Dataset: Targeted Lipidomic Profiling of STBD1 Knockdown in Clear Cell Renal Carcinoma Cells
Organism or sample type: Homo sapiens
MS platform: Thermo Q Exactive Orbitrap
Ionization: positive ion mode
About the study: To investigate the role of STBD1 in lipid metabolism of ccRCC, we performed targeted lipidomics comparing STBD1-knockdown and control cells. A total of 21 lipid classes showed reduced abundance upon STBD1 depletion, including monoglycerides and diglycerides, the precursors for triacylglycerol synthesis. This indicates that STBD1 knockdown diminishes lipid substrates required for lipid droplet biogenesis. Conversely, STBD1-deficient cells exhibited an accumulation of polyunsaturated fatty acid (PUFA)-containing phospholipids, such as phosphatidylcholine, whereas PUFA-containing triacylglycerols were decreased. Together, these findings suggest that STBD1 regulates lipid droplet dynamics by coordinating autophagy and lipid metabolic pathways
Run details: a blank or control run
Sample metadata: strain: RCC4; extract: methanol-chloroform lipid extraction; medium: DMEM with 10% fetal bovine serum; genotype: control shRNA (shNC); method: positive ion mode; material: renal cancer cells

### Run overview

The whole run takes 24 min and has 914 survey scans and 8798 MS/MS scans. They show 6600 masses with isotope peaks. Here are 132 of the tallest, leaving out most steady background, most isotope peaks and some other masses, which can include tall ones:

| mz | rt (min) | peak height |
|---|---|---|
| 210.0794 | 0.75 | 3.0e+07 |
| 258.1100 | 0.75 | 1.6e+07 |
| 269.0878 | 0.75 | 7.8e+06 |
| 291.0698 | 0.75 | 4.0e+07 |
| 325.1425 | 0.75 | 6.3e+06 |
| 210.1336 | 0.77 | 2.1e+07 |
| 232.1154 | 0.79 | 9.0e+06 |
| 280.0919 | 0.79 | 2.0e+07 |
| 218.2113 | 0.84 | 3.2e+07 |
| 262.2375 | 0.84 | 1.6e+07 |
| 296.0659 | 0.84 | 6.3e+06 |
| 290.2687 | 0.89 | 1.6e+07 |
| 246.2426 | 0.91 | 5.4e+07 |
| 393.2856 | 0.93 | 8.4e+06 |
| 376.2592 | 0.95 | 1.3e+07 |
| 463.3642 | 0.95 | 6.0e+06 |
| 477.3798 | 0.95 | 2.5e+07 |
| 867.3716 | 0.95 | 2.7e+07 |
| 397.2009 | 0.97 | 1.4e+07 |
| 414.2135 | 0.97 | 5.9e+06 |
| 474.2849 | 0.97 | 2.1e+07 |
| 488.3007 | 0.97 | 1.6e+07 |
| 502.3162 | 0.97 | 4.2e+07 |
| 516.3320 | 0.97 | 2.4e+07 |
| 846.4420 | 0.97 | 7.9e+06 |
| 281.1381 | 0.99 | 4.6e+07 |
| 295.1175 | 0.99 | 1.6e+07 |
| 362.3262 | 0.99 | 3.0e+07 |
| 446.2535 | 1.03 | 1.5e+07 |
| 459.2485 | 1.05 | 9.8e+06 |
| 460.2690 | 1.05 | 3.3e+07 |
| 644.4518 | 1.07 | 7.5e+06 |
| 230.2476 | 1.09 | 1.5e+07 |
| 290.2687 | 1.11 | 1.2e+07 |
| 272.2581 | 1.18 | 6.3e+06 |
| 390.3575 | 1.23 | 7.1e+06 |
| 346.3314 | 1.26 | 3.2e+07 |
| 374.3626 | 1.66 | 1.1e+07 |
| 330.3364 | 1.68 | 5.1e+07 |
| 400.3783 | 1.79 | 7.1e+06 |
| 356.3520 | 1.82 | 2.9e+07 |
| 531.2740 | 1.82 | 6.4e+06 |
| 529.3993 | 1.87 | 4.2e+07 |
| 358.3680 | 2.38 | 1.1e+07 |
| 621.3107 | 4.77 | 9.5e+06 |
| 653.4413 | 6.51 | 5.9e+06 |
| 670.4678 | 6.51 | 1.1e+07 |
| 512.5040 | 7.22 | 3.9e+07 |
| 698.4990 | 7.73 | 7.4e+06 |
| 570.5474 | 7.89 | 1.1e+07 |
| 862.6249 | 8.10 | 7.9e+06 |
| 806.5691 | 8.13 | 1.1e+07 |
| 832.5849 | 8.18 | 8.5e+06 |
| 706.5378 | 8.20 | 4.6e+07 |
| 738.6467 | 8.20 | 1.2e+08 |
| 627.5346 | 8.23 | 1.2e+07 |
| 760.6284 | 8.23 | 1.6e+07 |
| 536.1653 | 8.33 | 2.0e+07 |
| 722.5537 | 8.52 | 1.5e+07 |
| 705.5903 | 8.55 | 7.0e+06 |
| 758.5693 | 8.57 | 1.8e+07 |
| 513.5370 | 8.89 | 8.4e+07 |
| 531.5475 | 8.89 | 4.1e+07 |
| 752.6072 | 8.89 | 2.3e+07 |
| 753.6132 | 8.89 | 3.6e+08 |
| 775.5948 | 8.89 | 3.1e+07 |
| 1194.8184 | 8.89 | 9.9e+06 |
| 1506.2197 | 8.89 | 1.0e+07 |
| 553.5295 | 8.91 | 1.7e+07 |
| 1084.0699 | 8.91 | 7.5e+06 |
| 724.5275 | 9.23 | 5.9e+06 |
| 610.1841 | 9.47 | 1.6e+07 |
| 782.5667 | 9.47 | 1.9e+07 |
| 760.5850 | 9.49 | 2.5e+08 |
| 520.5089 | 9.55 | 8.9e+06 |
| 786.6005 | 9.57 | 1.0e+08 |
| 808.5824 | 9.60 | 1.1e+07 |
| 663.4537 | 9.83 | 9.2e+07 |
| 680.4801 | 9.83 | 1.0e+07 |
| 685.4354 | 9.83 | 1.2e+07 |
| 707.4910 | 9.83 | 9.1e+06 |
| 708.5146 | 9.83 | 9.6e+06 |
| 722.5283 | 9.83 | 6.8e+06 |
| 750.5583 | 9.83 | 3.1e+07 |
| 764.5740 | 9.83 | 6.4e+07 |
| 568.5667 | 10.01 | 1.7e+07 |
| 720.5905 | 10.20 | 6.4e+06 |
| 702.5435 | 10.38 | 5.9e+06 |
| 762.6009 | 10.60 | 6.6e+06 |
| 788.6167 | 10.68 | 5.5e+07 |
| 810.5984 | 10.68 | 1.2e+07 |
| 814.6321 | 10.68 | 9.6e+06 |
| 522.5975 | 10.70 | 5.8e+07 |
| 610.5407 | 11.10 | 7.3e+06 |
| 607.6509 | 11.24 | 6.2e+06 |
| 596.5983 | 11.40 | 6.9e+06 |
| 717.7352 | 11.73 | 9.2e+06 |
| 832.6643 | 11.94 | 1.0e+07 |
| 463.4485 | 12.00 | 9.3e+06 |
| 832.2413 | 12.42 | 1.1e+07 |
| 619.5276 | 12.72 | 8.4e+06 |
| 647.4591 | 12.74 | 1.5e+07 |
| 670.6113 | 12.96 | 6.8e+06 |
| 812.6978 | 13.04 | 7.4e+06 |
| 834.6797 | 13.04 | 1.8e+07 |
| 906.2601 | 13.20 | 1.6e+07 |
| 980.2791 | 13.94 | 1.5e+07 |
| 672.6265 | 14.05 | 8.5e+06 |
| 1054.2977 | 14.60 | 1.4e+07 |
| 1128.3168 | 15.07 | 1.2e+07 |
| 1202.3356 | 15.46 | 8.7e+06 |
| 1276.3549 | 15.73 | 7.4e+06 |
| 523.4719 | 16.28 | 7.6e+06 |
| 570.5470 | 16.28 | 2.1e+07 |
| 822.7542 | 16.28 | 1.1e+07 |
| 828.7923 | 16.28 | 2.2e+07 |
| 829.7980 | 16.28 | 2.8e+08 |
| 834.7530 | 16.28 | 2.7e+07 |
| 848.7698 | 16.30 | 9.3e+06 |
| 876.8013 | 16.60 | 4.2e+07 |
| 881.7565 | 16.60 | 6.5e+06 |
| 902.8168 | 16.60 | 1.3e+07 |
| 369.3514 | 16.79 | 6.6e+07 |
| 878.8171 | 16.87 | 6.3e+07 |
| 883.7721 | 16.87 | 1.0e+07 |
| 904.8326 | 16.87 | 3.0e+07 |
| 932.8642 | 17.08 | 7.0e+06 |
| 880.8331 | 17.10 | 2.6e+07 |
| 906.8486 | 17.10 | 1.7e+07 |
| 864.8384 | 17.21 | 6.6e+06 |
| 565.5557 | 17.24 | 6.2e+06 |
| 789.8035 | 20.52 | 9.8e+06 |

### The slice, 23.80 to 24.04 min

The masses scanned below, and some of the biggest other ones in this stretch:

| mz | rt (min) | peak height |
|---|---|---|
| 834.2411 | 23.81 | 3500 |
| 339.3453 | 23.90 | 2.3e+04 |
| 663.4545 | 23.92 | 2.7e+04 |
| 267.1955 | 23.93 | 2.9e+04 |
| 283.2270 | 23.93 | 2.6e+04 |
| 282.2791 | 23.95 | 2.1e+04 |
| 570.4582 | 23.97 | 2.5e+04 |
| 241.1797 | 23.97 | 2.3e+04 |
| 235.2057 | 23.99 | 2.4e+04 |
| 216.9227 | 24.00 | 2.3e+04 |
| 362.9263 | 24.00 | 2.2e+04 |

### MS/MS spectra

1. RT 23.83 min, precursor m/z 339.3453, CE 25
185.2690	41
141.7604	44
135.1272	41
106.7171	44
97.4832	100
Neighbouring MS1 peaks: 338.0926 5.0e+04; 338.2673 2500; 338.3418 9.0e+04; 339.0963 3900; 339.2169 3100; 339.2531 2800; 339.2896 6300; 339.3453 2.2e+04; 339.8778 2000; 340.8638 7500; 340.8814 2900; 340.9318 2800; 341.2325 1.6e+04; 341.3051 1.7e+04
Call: The ion is C22H44NO+. What was isolated is the M+1 isotope of that ion.

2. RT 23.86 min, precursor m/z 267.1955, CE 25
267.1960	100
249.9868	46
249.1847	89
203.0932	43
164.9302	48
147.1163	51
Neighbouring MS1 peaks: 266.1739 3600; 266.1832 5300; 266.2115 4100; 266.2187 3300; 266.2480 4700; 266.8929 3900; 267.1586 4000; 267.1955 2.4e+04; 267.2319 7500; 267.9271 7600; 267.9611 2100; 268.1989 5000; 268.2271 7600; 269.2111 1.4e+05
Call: The ion is C16H27O3+. A better scan would help confirm this.

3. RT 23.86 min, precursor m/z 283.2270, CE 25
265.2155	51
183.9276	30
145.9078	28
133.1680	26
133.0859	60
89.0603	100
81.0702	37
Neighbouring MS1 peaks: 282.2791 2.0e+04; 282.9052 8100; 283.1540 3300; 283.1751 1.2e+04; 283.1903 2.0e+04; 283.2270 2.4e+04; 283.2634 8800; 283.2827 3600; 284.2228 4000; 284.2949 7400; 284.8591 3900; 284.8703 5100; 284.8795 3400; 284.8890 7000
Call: Tentative composition C17H31O3+. The spectrum may be mixed.
Assigned peaks:
  81.0702: C6H9+

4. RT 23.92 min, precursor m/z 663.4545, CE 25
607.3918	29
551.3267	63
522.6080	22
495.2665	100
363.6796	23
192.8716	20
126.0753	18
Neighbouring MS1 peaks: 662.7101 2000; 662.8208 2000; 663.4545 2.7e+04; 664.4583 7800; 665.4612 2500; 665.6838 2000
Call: The ion is C42H64O4P+. A better scan would help confirm this.

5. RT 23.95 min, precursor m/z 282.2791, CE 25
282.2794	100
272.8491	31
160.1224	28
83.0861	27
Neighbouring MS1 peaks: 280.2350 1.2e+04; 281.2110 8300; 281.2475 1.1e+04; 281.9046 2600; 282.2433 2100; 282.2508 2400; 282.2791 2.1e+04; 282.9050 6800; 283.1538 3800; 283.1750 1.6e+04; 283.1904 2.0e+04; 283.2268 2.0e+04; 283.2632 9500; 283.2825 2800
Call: The ion is C18H36NO+.

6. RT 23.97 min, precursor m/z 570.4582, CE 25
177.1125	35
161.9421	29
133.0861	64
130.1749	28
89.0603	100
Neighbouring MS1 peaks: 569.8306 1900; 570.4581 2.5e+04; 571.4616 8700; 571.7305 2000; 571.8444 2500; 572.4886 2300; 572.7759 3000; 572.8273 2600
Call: Tentative composition C29H64NO9+.
Assigned peaks:
  89.0603: C4H9O2+
  133.0861: C6H13O3+
  177.1125: C8H17O4+

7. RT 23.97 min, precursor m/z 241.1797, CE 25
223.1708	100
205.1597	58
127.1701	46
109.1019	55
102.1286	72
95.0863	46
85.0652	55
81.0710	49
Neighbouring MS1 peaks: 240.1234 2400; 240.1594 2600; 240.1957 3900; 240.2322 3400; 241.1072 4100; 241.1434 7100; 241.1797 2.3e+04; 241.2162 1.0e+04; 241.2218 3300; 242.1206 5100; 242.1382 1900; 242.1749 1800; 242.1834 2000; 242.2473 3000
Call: The ion is C14H25O3+.
Assigned peaks:
  81.0710: C6H9+ loss of C8H16O3
  85.0652: C5H9O+ loss of C9H16O2
  95.0863: C7H11+ loss of C7H14O3
  109.1019: C8H13+ loss of C6H12O3
  205.1597: C14H21O+ loss of 2 H2O
  223.1708: C14H23O2+ loss of H2O

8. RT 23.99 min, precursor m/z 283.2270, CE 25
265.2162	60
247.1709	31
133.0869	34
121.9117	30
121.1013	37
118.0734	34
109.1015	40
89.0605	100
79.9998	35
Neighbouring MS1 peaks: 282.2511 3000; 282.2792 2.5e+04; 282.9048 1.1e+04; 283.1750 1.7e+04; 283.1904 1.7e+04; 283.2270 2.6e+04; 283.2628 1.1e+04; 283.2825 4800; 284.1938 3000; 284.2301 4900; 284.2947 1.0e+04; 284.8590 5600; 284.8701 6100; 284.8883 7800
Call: Tentative composition C17H31O3+. The spectrum may be mixed.
Assigned peaks:
  109.1015: C8H13+ loss of C9H18O3
  121.1013: C9H13+ loss of C8H18O3

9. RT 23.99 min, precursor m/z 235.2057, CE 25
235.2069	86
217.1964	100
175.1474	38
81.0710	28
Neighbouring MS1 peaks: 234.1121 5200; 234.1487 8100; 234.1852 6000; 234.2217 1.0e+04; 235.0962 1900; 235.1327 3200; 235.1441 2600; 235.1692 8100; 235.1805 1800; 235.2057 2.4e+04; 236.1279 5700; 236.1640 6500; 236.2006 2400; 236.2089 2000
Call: The ion is C16H27O+.
Possible structures for C16H26O [M+H]+ (probability):
  CC(C)C1OC2CCCCC2C2=CCCCC21, p=0.35
  CCCC1OC2CCCCC2C2=CCCCC21, p=0.12
  CC(C)C1(O)CC2(CC3CC4CC3CC2C4)C1, p=0.10
  2-butyl-4-prop-2-enyl-1-oxaspiro[4.5]dec-3-ene, C=CCC1=CC(CCCC)OC12CCCCC2, p=0.06
  not listed, p=0.37
Assigned peaks:
  81.0710: C6H9+ loss of C10H18O
  217.1964: C16H25+ loss of H2O
  235.2069: C16H27O+ (precursor)

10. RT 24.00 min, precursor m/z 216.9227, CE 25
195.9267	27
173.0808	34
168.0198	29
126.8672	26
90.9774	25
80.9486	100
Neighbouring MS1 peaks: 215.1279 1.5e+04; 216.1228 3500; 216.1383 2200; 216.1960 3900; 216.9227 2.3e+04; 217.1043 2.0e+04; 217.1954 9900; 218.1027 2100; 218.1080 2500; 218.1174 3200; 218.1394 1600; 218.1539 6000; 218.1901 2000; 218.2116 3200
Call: Likely inorganic or metal-containing ion. The spectrum may be mixed.

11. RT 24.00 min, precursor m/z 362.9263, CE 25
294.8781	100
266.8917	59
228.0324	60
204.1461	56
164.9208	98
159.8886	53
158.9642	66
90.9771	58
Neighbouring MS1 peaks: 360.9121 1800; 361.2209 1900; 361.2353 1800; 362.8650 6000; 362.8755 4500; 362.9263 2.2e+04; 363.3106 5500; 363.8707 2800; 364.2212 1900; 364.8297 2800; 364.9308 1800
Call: Likely salt cluster ion.

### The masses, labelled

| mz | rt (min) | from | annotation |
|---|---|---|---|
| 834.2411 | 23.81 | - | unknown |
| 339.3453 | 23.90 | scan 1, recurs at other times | perhaps an isotope peak of C22H44NO+ (perhaps background, or a peak's tail) |
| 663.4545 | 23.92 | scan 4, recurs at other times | probably C42H64O4P+ (perhaps background, or a peak's tail) |
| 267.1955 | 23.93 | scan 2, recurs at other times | probably C16H27O3+ (perhaps background, or a peak's tail) |
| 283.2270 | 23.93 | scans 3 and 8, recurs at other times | tentatively C17H31O3+ (the spectrum may be mixed) (perhaps background, or a peak's tail) |
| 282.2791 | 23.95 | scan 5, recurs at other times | probably C18H36NO+ (perhaps background, or a peak's tail) |
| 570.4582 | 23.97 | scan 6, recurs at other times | tentatively C29H64NO9+ (perhaps background, or a peak's tail) |
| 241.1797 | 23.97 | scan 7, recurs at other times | C14H25O3+ (perhaps background, or a peak's tail) |
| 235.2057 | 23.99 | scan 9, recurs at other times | C16H27O+ (perhaps background, or a peak's tail) |
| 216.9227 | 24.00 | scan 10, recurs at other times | probably an inorganic or metal-containing ion (perhaps background, or a peak's tail) |
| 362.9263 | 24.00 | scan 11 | probably a salt cluster ion |